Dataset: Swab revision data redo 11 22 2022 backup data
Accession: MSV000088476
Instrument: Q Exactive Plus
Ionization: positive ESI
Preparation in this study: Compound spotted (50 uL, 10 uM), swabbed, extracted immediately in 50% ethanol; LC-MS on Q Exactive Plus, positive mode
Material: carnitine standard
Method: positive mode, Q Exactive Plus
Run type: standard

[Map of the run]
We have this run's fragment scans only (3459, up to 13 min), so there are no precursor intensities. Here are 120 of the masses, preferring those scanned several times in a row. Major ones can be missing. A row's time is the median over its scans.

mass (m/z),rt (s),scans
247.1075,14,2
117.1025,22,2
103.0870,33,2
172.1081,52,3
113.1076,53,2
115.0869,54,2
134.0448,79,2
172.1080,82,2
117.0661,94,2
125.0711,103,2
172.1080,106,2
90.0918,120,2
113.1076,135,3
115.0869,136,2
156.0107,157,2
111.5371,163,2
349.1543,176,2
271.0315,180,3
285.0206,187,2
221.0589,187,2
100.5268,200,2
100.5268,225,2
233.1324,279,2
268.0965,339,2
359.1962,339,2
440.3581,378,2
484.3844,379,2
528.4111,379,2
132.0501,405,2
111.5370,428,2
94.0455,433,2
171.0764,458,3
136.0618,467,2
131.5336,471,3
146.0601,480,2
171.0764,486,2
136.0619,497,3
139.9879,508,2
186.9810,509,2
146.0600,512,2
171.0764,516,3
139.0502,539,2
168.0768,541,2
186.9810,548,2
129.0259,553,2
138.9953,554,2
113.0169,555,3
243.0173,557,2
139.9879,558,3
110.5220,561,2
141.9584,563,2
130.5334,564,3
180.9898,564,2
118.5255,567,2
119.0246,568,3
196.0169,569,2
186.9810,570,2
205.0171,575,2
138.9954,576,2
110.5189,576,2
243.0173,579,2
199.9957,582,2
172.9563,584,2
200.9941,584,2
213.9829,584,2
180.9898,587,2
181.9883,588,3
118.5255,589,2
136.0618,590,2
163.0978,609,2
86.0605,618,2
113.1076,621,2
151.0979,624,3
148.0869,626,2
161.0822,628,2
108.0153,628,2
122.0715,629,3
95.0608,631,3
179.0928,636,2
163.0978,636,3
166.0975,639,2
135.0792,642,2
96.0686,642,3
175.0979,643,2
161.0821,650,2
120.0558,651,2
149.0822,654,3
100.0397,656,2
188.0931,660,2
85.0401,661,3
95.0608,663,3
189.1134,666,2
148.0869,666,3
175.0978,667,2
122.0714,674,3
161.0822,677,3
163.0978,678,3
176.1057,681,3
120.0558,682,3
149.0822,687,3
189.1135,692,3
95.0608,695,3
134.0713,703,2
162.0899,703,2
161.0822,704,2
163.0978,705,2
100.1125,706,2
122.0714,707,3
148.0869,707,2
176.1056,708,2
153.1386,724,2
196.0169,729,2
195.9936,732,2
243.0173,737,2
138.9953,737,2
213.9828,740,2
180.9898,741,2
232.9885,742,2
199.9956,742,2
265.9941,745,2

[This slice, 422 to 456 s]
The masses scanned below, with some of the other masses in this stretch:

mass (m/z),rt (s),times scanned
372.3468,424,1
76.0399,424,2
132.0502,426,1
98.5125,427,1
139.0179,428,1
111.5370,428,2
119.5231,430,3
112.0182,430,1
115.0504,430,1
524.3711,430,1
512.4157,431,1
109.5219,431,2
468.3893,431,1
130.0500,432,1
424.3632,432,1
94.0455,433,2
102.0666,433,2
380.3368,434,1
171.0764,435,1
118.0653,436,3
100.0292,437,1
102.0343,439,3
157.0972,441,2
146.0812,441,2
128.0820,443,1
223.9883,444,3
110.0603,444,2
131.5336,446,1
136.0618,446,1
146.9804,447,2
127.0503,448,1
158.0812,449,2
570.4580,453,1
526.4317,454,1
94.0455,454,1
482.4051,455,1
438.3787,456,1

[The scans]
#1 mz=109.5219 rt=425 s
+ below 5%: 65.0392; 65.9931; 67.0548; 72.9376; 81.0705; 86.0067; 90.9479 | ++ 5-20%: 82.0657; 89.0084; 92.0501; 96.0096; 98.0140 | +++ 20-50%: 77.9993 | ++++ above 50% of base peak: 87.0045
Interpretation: No annotation.

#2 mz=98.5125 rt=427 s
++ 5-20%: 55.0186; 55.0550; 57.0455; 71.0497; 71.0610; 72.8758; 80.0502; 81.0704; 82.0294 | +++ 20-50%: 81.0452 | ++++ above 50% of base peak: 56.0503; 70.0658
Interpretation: Not annotated.

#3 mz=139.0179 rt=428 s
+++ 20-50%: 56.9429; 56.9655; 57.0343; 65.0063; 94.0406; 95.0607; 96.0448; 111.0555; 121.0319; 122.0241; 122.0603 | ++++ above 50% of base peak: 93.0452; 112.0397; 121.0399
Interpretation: Fragments with one fitting formula: 57.0343 C3H5O+.

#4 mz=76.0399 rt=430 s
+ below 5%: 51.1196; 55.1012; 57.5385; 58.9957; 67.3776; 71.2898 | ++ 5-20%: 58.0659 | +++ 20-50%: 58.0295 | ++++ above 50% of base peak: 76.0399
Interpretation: Likely formula C2H5NO2 ([M+H]+, ion C2H6NO2+). Likely class: Carboxylic acids and derivatives.
Structure candidates for C2H5NO2 [M+H]+, most likely first:
  Glycine, NCC(=O)O, p=39%
  2-hydroxyacetamide, NC(=O)CO, p=3%
  not listed, p=58%
Peaks:
  58.0295 C2H4NO+ loss of H2O
  76.0399 C2H6NO2+ (precursor)

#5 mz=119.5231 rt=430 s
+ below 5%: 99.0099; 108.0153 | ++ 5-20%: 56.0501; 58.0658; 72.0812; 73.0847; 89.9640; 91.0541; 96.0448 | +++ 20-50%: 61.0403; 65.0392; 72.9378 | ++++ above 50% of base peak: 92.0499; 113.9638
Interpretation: Unknown.

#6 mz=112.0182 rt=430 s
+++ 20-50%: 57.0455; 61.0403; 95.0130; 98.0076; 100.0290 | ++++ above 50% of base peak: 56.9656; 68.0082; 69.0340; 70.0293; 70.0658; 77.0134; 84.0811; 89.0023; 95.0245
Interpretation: Unassigned.

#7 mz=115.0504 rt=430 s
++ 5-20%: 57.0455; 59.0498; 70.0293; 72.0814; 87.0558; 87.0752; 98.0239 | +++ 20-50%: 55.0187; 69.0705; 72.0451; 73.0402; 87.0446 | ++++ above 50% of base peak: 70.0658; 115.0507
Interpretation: Likely formula C4H6N2O2 ([M+H]+, ion C4H7N2O2+).

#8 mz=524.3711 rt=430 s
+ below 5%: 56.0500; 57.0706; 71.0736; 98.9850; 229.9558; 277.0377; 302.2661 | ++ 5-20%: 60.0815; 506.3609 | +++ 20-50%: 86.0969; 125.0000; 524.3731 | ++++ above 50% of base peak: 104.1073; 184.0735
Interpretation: lysophosphatidylcholine; LPC 18:0; C26H54NO7P; [M+H]+.
Peaks:
  60.0815 C3H10N+
  86.0969 C5H12N+
  104.1073 C5H14NO+
  125.0000 C2H6O4P+
  184.0735 C5H15NO4P+
  506.3609 C26H53NO6P+ loss of H2O
  524.3731 C26H55NO7P+ (precursor)

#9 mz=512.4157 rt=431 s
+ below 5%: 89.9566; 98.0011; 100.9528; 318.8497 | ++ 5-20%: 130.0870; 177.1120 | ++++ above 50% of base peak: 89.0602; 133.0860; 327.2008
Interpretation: Likely formula C26H54O8 ([M+NH4]+, ion C26H58NO8+). Likely class: Organooxygen compounds.
Peaks:
  89.0602 C4H9O2+
  133.0860 C6H13O3+
  177.1120 C8H17O4+
  327.2008 C14H31O8+

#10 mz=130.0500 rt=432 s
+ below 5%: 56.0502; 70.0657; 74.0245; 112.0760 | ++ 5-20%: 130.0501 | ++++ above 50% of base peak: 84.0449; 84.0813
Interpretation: Ion formula C5H8NO3+; adduct and structure open.

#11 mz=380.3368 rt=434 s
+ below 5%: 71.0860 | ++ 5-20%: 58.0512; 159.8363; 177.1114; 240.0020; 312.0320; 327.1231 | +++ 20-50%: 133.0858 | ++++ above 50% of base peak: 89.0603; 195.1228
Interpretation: Tentatively 3,6,9,12-Tetraoxatetracosan-1-ol, CCCCCCCCCCCCOCCOCCOCCOCCO or a related isomer (C20H42O5, [M+NH4]+). Likely class: Organooxygen compounds.
Peaks:
  71.0860 C5H11+
  195.1228 C8H19O5+

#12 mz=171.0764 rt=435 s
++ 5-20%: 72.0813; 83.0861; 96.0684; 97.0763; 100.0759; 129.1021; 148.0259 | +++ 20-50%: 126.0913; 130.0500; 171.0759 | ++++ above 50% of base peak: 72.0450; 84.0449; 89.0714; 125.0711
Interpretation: Ion formula C7H11N2O3+; adduct and structure open.
Peaks:
  72.0450 C3H6NO+ loss of C4H5NO2
  72.0813 C4H10N+ loss of C3HNO3
  83.0861 C6H11+ loss of CN2O3
  84.0449 C4H6NO+ loss of C3H5NO2
  89.0714 C3H9N2O+ loss of C4H2O2
  97.0763 C5H9N2+ loss of C2H2O3
  100.0759 C5H10NO+ loss of C2HNO2
  125.0711 C6H9N2O+ loss of CH2O2
  130.0500 C5H8NO3+ loss of C2H3N
  171.0759 C7H11N2O3+ (precursor)

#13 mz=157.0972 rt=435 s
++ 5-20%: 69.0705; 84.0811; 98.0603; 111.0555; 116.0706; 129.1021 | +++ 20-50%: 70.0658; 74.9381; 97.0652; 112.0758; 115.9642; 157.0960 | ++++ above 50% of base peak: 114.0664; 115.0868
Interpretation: Likely formula C7H12N2O2 ([M+H]+, ion C7H13N2O2+).
Peaks:
  69.0705 C5H9+ loss of C2H4N2O2
  70.0658 C4H8N+ loss of C3H5NO2
  84.0811 C5H10N+ loss of C2H3NO2
  97.0652 C6H9O+ loss of CH4N2O
  98.0603 C5H8NO+ loss of C2H5NO
  111.0555 C5H7N2O+ loss of C2H6O
  112.0758 C6H10NO+ loss of CH3NO
  115.0868 C5H11N2O+ loss of C2H2O
  116.0706 C5H10NO2+ loss of C2H3N
  129.1021 C6H13N2O+ loss of CO
  157.0960 C7H13N2O2+ (precursor)

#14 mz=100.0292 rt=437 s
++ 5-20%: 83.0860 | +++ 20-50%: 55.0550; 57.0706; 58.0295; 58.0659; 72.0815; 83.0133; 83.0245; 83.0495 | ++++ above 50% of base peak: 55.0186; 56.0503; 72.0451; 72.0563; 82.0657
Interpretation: Fragments with one fitting formula: 83.0245 C3H3N2O+, 58.0295 C2H4NO+, 55.0186 C3H3O+.

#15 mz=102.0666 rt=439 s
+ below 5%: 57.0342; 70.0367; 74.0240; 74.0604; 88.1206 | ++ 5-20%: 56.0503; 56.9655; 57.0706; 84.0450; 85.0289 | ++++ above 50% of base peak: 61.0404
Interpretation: Ion formula probably C3H8N3O+.

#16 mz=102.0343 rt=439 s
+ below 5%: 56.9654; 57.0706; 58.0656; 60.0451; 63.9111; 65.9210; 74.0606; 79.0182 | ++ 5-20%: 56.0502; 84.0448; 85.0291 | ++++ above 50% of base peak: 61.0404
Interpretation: No confident match or formula.

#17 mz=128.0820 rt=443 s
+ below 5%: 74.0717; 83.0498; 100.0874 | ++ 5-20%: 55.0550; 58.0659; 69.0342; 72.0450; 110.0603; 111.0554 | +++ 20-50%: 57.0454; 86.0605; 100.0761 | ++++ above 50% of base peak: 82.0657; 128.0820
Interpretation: Ion formula C5H10N3O+; adduct and structure open.
Peaks:
  55.0550 C4H7+ loss of CH3N3O
  57.0454 C2H5N2+ loss of C3H5NO
  58.0659 C3H8N+ loss of C2H2N2O
  69.0342 C4H5O+ loss of CH5N3
  72.0450 C3H6NO+ loss of C2H4N2
  86.0605 C4H8NO+ loss of CH2N2
  100.0874 C4H10N3+ loss of CO
  111.0554 C5H7N2O+ loss of NH3
  128.0820 C5H10N3O+ (precursor)

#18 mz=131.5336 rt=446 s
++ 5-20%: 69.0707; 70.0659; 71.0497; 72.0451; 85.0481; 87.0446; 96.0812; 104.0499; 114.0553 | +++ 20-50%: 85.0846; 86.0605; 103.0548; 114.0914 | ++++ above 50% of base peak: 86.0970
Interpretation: No annotation.

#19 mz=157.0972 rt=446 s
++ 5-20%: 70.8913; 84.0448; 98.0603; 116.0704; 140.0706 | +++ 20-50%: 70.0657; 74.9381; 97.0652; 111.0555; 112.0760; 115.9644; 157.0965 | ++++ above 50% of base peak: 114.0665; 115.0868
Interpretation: Likely formula C7H12N2O2 ([M+H]+, ion C7H13N2O2+).
Peaks:
  70.0657 C4H8N+ loss of C3H5NO2
  84.0448 C4H6NO+ loss of C3H7NO
  97.0652 C6H9O+ loss of CH4N2O
  98.0603 C5H8NO+ loss of C2H5NO
  111.0555 C5H7N2O+ loss of C2H6O
  112.0760 C6H10NO+ loss of CH3NO
  115.0868 C5H11N2O+ loss of C2H2O
  116.0704 C5H10NO2+ loss of C2H3N
  140.0706 C7H10NO2+ loss of NH3
  157.0965 C7H13N2O2+ (precursor)

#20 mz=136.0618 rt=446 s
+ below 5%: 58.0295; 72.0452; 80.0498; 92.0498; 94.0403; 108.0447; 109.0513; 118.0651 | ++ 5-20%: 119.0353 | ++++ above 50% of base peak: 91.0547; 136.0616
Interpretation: Ion formula C5H6N5+; adduct and structure open.

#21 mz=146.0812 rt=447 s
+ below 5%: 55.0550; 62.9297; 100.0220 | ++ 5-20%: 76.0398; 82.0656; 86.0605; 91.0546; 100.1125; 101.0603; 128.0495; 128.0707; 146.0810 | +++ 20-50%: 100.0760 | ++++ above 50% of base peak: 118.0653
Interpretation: Likely formula C6H11NO3 ([M+H]+, ion C6H12NO3+).

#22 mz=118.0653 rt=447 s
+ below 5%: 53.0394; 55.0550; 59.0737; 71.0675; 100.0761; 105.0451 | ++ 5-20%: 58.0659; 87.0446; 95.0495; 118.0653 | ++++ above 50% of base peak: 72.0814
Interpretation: Ion formula C8H8N+; adduct and structure open. Much of the strong signal is not assigned to this ion.

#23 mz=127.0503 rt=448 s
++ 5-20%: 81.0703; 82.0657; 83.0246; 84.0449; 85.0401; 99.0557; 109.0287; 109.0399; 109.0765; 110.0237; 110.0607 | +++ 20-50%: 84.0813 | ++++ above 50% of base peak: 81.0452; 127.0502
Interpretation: Likely formula C5H6N2O2 ([M+H]+, ion C5H7N2O2+).
Structure candidates for C5H6N2O2 [M+H]+, most likely first:
  4-imidazoleacetic acid, O=C(O)Cc1cnc[nH]1, p=23%
  1,6-dihydropyridazine-6-carboxylic acid, O=C(O)C1C=CC=NN1, p=3%
  not listed, p=74%
Peaks:
  81.0452 C4H5N2+ loss of CH2O2
  83.0246 C3H3N2O+ loss of C2H4O
  84.0449 C4H6NO+ loss of HNCO
  85.0401 C3H5N2O+ loss of C2H2O
  99.0557 C4H7N2O+ loss of CO
  109.0399 C5H5N2O+ loss of H2O
  110.0237 C5H4NO2+ loss of NH3
  127.0502 C5H7N2O2+ (precursor)

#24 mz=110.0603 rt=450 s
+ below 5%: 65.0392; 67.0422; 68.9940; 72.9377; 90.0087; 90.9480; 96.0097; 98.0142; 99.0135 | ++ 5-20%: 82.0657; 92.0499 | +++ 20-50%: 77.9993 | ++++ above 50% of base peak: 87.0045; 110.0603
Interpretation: Ion formula probably C6H8NO+. Possibly formed in the source.

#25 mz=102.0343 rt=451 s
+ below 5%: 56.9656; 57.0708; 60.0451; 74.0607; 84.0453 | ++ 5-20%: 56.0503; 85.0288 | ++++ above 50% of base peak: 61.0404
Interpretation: Unassigned.

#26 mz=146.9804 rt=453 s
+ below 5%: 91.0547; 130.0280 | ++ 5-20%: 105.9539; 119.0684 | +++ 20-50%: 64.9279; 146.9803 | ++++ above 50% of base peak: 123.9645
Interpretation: Reads as inorganic or metal-containing ion.

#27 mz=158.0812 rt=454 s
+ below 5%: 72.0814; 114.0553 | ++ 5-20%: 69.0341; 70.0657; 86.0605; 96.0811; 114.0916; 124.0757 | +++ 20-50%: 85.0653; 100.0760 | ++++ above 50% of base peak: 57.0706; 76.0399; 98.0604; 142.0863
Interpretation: Ion formula C7H12NO3+; adduct and structure open.
Peaks:
  57.0706 C4H9+
  69.0341 C4H5O+ loss of C3H7NO2
  70.0657 C4H8N+ loss of C3H4O3
  72.0814 C4H10N+ loss of C3H2O3
  76.0399 C2H6NO2+ loss of C5H6O
  85.0653 C5H9O+ loss of C2H3NO2
  86.0605 C4H8NO+ loss of C3H4O2
  96.0811 C6H10N+ loss of CH2O3
  98.0604 C5H8NO+ loss of C2H4O2
  100.0760 C5H10NO+ loss of C2H2O2
  114.0553 C5H8NO2+ loss of C2H4O
  114.0916 C6H12NO+ loss of CO2

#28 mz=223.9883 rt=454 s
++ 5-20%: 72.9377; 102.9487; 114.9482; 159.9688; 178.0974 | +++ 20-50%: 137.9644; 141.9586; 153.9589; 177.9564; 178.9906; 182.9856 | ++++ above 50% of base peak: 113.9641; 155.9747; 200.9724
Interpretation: Reads as inorganic or metal-containing ion.

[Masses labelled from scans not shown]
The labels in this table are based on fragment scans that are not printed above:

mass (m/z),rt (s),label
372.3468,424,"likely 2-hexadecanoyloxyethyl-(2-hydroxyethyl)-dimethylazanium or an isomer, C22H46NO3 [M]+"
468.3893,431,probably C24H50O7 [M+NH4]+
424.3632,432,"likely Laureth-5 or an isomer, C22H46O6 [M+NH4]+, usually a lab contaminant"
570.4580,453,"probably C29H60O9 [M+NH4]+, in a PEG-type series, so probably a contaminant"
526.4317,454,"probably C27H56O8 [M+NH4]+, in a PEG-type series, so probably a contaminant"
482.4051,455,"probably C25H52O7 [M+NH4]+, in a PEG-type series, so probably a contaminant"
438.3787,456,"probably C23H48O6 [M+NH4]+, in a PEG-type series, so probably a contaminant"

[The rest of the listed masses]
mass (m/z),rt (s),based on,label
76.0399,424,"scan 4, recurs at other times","probably C2H5NO2 [M+H]+ (perhaps background, or a peak's tail)"
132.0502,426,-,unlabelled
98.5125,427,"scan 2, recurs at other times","unlabelled (perhaps background, or a peak's tail)"
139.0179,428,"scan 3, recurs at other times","unlabelled (perhaps background, or a peak's tail)"
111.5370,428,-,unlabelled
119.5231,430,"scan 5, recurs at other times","unlabelled (perhaps background, or a peak's tail)"
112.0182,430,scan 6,unlabelled
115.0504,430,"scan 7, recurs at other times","probably C4H6N2O2 [M+H]+ (perhaps background, or a peak's tail)"
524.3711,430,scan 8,"LPC 18:0, C26H54NO7P [M+H]+"
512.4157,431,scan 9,probably C26H54O8 [M+NH4]+
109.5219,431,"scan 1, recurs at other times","unlabelled (perhaps background, or a peak's tail)"
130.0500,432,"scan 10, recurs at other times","probably C5H8NO3+ (perhaps background, or a peak's tail)"
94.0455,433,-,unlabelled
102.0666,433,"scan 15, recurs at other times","tentatively C3H8N3O+ (perhaps background, or a peak's tail)"
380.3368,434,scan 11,"tentatively 3,6,9,12-Tetraoxatetracosan-1-ol or an isomer, C20H42O5 [M+NH4]+, usually a lab contaminant"
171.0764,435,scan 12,C7H11N2O3+
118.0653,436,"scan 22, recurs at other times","probably C8H8N+ (the spectrum may be mixed) (perhaps background, or a peak's tail)"
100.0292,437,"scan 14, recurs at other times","unlabelled (perhaps background, or a peak's tail)"
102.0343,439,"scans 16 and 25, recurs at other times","unlabelled (perhaps background, or a peak's tail)"
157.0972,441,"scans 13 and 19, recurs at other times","probably C7H12N2O2 [M+H]+ (perhaps background, or a peak's tail)"
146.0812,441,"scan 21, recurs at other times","probably C6H11NO3 [M+H]+ (perhaps background, or a peak's tail)"
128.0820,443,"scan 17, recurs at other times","C5H10N3O+ (perhaps background, or a peak's tail)"
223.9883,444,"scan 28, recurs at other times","probably an inorganic or metal-containing ion (perhaps background, or a peak's tail)"
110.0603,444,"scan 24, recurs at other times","tentatively C6H8NO+ (perhaps background, or a peak's tail)"
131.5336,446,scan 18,unlabelled
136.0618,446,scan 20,probably C5H6N5+
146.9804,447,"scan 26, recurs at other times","probably an inorganic or metal-containing ion (perhaps background, or a peak's tail)"
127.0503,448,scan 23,probably C5H6N2O2 [M+H]+
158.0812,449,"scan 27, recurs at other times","C7H12NO3+ (perhaps background, or a peak's tail)"
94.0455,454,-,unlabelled